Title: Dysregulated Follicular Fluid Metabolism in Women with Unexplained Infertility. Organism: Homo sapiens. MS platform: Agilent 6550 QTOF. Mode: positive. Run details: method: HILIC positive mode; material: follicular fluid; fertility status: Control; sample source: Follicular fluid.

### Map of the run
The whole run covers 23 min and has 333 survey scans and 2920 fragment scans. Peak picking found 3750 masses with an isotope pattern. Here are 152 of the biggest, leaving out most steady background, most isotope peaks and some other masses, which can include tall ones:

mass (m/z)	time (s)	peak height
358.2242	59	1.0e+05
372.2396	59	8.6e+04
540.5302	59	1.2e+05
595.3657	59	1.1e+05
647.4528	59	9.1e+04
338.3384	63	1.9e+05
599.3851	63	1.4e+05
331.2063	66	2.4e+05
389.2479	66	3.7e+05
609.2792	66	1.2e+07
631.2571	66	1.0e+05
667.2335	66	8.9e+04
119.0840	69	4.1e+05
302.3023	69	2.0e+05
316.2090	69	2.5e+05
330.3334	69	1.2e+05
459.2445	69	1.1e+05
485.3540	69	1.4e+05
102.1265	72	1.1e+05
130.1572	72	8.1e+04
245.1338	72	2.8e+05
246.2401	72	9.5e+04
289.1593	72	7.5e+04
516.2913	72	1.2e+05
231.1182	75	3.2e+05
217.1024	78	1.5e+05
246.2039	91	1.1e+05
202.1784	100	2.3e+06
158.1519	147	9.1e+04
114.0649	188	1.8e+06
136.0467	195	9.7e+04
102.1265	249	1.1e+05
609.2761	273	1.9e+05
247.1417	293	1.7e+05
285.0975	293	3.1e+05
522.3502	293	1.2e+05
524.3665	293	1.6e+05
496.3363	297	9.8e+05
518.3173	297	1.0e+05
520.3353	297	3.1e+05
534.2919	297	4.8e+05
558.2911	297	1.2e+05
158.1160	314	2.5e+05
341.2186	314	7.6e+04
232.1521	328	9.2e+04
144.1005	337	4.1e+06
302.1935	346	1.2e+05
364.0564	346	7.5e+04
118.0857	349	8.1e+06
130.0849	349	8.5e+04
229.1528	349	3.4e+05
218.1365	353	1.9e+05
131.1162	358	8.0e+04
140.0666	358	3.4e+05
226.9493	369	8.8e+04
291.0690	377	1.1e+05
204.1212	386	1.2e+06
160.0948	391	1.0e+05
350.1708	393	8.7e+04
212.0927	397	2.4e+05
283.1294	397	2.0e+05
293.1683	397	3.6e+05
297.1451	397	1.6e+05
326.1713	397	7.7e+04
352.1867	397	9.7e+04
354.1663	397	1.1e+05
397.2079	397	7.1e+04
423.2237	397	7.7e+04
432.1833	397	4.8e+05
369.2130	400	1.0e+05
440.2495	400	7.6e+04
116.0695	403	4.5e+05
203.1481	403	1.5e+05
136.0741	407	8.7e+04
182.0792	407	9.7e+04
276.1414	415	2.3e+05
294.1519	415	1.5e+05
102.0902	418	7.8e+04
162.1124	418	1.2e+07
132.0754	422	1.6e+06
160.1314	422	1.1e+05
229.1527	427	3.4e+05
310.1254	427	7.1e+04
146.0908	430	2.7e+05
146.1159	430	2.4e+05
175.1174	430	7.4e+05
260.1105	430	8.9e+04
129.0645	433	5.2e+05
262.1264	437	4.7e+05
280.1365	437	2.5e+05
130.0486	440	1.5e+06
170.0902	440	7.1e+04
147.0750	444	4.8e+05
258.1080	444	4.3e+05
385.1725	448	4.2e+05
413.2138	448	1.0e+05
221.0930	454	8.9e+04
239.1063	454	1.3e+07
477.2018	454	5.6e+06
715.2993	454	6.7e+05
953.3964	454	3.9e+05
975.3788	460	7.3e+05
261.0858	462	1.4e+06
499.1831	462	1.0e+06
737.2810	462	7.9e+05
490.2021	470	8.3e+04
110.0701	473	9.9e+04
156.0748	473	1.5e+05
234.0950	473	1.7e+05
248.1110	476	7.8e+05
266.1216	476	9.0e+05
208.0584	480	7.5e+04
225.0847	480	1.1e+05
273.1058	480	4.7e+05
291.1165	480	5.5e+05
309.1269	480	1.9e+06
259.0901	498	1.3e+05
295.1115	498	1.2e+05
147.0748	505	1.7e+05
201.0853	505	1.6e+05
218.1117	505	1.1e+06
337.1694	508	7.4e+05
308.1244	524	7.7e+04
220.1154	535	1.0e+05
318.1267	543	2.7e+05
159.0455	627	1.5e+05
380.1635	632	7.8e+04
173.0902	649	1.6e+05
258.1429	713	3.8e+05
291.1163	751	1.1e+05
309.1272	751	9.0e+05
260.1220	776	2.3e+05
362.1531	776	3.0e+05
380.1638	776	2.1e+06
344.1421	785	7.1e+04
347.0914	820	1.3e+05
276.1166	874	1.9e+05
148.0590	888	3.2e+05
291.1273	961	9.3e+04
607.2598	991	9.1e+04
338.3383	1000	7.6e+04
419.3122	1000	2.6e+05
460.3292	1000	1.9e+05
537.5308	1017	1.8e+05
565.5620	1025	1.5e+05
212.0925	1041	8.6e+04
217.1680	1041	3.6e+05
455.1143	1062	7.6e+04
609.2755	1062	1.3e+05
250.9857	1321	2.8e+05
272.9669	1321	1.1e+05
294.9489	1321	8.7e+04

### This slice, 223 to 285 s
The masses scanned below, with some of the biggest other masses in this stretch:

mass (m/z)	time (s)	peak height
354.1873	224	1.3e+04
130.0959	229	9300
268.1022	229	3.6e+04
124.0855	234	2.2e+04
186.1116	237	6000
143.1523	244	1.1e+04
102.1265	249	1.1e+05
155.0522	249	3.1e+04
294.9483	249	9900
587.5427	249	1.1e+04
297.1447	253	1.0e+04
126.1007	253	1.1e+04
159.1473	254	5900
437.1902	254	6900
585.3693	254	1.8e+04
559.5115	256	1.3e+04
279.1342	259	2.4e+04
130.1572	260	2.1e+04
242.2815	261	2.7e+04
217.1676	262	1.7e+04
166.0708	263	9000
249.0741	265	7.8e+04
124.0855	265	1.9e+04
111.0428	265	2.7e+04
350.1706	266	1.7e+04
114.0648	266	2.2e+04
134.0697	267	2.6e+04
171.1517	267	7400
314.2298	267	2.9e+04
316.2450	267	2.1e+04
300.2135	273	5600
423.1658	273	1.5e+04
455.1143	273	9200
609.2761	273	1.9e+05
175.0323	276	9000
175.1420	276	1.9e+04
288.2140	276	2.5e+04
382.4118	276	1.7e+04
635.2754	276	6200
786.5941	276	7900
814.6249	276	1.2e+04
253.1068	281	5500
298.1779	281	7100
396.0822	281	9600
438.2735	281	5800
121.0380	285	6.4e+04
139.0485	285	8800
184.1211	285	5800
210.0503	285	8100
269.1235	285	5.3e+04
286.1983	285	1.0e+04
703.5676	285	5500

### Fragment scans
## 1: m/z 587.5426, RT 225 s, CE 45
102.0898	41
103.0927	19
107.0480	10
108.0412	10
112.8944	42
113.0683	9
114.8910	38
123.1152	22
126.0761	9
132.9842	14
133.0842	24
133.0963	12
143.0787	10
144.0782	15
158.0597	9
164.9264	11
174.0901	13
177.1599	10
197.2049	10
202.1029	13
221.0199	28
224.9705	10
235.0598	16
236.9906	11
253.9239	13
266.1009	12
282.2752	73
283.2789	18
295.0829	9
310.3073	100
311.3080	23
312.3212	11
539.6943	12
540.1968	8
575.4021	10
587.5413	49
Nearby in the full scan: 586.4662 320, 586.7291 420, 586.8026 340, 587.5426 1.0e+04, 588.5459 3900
Composition C36H72N2NaO2+; not identified further. Another ion of the same compound would help confirm this.

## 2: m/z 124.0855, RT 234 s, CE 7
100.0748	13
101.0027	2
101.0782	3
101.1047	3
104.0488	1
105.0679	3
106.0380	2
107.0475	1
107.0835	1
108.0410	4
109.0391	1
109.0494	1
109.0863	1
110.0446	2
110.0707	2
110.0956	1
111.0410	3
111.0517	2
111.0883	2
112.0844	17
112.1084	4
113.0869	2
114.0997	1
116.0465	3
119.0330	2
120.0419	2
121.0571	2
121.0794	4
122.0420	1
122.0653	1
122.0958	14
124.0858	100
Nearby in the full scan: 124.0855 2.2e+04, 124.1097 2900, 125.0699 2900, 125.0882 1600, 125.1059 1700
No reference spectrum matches. No formula scored well.

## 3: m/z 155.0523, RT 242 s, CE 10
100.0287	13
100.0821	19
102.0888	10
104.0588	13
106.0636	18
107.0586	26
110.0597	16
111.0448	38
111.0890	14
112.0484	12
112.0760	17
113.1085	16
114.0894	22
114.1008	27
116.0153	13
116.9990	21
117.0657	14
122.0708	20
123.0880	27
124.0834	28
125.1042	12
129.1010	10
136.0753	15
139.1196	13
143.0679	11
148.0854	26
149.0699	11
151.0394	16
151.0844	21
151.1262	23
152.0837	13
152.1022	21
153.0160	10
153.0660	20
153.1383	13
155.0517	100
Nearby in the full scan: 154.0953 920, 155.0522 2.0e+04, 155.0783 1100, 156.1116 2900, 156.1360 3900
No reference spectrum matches. No formula scored well.

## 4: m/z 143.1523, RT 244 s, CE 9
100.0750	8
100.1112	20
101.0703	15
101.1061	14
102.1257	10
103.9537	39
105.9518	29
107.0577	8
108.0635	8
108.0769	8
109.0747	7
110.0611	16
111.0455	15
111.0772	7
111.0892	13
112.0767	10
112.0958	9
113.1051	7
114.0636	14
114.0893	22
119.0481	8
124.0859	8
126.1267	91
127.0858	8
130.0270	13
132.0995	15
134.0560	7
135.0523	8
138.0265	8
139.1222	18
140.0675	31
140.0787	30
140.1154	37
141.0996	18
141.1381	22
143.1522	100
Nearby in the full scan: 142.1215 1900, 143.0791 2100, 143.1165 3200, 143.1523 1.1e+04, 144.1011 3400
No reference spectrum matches. No formula scored well. Precursor loses NH3 to 126.1267, C3H6 to 101.1061. By mass alone: 141.1381 C8H17N2+, 126.1267 C8H16N+, 101.1061 C5H13N2+, 100.1112 C6H14N+.

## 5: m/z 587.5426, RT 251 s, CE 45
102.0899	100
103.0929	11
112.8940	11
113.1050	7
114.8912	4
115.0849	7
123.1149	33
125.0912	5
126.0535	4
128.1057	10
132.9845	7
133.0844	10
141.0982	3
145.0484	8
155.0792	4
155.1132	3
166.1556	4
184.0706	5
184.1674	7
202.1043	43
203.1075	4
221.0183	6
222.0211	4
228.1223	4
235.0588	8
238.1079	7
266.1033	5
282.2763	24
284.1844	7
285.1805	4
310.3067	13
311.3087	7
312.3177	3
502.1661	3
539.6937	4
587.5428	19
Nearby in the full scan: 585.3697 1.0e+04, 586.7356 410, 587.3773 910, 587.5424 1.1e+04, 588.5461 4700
Likely formula C36H72N2O2 ([M+Na]+, ion C36H72N2NaO2+). Another ion of the same compound would help confirm this.
Peak formulas, by exact mass:
  102.0899 = C5H12NO+
  115.0849 = C5H11N2O+
  123.1149 = C9H15+
  128.1057 = C7H14NO+
  166.1556 = C9H21NNa+
  184.1674 = C11H22NO+
  282.2763 = C18H36NO+
  310.3067 = C20H40NO+
  587.5428 = C36H72N2NaO2+ precursor

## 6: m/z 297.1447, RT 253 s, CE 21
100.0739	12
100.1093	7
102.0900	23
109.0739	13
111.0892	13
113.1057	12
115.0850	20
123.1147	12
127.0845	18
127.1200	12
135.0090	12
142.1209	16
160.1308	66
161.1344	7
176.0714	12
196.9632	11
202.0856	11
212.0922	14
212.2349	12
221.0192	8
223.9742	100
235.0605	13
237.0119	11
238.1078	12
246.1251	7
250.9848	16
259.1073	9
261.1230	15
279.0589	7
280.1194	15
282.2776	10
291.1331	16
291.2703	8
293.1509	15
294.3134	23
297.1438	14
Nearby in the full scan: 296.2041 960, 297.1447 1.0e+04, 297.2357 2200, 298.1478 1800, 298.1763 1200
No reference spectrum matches. No formula scored well. Precursor loses 2 H2O to 261.1230. By mass alone: 115.0850 C5H11N2O+, 113.1057 C6H13N2+.

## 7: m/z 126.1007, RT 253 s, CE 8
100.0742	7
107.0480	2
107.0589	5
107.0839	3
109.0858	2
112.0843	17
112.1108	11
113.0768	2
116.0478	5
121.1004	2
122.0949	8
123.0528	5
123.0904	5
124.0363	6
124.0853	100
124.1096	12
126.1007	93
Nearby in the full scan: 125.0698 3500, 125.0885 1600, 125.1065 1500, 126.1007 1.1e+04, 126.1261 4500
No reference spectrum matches. No formula scored well. By mass alone: 124.0853 C6H10N3+.

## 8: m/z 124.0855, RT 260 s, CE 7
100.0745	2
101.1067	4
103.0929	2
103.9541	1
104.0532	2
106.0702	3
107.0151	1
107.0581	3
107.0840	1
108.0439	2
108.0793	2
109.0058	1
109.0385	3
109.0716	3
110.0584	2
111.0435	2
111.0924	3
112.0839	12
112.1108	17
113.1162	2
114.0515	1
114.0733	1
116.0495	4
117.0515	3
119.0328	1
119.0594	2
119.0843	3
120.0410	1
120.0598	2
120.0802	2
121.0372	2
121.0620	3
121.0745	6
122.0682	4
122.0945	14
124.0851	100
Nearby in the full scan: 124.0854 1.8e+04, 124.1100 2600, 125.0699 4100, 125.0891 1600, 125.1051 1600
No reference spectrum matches. No formula scored well. Precursor loses NH3 to 107.0581. By mass alone: 107.0840 C8H11+.

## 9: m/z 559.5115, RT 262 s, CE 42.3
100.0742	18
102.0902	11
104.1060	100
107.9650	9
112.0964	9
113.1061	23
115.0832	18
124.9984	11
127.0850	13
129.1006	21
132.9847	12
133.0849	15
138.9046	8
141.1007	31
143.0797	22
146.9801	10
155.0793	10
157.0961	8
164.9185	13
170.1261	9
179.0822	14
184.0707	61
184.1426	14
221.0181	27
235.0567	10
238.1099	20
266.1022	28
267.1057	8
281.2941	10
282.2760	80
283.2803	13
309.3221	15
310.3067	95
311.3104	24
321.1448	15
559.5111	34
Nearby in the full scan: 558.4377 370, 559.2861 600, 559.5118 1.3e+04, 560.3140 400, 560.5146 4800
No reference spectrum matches. No formula scored well. By mass alone: 143.0797 C6H11N2O2+, 113.1061 C6H13N2+, 104.1060 C5H14NO+. Commonly read as 104.1060 (choline), though other structures fit.

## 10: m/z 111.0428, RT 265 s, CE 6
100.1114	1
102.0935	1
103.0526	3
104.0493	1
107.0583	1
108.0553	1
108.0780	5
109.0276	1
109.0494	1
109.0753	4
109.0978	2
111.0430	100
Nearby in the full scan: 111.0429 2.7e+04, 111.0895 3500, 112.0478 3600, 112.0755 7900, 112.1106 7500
Tentative composition C6H7O2+. Possibly formed in the source.

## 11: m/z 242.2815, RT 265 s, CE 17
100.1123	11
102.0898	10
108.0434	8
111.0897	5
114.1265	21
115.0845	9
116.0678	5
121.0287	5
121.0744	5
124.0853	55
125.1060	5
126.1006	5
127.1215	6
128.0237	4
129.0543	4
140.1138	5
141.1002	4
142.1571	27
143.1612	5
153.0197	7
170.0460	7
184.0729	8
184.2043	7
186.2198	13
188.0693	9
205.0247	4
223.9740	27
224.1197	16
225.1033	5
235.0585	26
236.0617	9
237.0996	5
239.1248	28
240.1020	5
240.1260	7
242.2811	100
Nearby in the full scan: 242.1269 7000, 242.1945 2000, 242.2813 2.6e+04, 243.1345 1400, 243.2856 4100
Tentative composition C16H36N+.

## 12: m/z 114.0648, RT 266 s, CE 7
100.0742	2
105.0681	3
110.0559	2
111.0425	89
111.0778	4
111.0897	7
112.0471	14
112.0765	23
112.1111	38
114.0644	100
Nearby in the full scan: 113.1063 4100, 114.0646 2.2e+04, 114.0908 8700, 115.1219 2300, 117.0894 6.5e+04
Tentative composition C4H8N3O+. Possibly formed in the source.

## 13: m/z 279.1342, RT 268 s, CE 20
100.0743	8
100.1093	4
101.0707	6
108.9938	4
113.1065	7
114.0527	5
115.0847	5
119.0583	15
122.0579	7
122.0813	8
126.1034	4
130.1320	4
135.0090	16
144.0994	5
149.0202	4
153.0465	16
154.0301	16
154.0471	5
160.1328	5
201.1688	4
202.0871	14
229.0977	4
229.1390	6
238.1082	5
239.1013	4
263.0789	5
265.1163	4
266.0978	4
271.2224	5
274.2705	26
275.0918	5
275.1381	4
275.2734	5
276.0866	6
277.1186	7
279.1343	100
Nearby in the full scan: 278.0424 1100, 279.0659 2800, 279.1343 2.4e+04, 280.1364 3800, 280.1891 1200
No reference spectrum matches. No formula scored well. By mass alone: 115.0847 C5H11N2O+, 113.1065 C6H13N2+, 101.0707 C4H9N2O+.

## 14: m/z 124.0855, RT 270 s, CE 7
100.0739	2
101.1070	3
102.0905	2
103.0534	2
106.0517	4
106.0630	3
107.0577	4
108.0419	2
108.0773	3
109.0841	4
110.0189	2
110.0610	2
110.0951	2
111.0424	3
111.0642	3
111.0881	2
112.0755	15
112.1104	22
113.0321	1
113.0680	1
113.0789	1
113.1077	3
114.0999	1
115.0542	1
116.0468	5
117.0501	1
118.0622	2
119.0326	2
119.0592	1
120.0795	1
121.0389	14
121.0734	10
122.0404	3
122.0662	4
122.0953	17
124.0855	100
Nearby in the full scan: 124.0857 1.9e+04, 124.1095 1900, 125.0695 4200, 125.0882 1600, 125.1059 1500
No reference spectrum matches. No formula scored well.

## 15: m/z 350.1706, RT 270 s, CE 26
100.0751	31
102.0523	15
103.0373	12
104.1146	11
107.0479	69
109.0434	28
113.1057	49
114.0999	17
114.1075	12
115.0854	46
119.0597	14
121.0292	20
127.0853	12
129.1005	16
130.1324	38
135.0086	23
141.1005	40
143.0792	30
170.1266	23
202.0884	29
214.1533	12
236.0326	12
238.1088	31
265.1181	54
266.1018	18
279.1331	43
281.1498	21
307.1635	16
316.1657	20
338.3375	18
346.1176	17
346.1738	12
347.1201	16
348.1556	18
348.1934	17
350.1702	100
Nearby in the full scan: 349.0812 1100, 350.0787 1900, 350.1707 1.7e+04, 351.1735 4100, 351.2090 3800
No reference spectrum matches. No formula scored well. Precursor loses HNCO to 307.1635. By mass alone: 170.1266 C8H16N3O+, 130.1324 C6H16N3+, 119.0597 C7H7N2+, 115.0854 C5H11N2O+, 113.1057 C6H13N2+, 103.0373 C4H7O3+, 100.0751 C5H10NO+.

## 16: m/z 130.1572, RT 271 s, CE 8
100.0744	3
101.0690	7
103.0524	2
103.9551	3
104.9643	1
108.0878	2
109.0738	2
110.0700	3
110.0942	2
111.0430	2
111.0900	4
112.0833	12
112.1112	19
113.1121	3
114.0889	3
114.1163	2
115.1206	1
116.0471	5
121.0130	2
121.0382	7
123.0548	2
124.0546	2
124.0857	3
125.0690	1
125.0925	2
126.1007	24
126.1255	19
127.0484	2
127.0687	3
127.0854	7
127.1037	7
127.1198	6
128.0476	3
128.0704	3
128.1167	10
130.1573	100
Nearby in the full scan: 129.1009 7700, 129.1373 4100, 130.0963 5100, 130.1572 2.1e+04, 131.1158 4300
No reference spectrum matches. No formula scored well.

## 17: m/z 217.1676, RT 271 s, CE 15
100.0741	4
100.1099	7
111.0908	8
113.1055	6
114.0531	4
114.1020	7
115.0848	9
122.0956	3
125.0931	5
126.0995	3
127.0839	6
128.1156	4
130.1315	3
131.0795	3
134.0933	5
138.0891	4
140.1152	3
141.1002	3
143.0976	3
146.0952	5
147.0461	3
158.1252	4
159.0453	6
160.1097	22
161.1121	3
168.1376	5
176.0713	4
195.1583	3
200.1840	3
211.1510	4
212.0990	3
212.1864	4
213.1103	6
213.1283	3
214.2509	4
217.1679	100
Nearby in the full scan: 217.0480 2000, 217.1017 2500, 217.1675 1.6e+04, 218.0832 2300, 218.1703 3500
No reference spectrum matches. No formula scored well. By mass alone: 146.0952 C10H12N+, 122.0956 C8H12N+, 113.1055 C6H13N2+, 111.0908 C6H11N2+.

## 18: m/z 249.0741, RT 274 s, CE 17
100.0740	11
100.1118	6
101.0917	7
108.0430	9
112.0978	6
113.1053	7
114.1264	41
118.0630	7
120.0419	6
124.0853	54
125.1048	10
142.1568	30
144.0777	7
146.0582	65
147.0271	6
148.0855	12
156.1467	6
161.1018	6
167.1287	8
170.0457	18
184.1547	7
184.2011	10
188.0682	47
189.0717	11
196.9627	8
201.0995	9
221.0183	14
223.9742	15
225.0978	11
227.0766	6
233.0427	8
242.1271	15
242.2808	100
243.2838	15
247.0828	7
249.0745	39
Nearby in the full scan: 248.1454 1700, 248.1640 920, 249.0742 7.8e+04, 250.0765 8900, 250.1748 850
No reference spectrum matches. No formula scored well. By mass alone: 124.0853 C6H10N3+, 100.1118 C6H14N+.

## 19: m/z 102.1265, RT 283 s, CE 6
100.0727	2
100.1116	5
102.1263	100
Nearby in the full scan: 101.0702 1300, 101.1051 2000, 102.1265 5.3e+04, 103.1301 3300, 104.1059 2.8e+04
Tentative composition C6H16N+.

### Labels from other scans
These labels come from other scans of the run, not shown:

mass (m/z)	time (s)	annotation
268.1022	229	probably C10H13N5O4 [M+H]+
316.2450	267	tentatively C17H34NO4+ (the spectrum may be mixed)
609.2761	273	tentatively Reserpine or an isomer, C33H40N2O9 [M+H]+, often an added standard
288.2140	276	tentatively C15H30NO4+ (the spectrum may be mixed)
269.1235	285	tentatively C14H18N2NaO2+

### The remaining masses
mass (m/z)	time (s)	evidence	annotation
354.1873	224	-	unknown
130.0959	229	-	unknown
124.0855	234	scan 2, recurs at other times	unknown (perhaps background, or a peak's tail)
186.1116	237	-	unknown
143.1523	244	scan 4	unknown
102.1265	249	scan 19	tentatively C6H16N+
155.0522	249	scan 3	unknown
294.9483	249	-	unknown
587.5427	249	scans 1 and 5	probably C36H72N2O2 [M+Na]+
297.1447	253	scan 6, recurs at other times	unknown (perhaps background, or a peak's tail)
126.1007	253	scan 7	unknown
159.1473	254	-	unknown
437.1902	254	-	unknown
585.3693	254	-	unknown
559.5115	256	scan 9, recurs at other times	unknown (perhaps background, or a peak's tail)
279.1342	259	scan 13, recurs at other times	unknown (perhaps background, or a peak's tail)
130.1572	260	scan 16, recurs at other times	unknown (perhaps background, or a peak's tail)
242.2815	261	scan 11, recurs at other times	tentatively C16H36N+ (perhaps background, or a peak's tail)
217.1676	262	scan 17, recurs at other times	unknown (perhaps background, or a peak's tail)
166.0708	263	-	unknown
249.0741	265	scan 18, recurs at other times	unknown (perhaps background, or a peak's tail)
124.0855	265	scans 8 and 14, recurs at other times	unknown (perhaps background, or a peak's tail)
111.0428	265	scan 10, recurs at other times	tentatively C6H7O2+ (perhaps background, or a peak's tail)
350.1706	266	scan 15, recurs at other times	unknown (perhaps background, or a peak's tail)
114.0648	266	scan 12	tentatively C4H8N3O+
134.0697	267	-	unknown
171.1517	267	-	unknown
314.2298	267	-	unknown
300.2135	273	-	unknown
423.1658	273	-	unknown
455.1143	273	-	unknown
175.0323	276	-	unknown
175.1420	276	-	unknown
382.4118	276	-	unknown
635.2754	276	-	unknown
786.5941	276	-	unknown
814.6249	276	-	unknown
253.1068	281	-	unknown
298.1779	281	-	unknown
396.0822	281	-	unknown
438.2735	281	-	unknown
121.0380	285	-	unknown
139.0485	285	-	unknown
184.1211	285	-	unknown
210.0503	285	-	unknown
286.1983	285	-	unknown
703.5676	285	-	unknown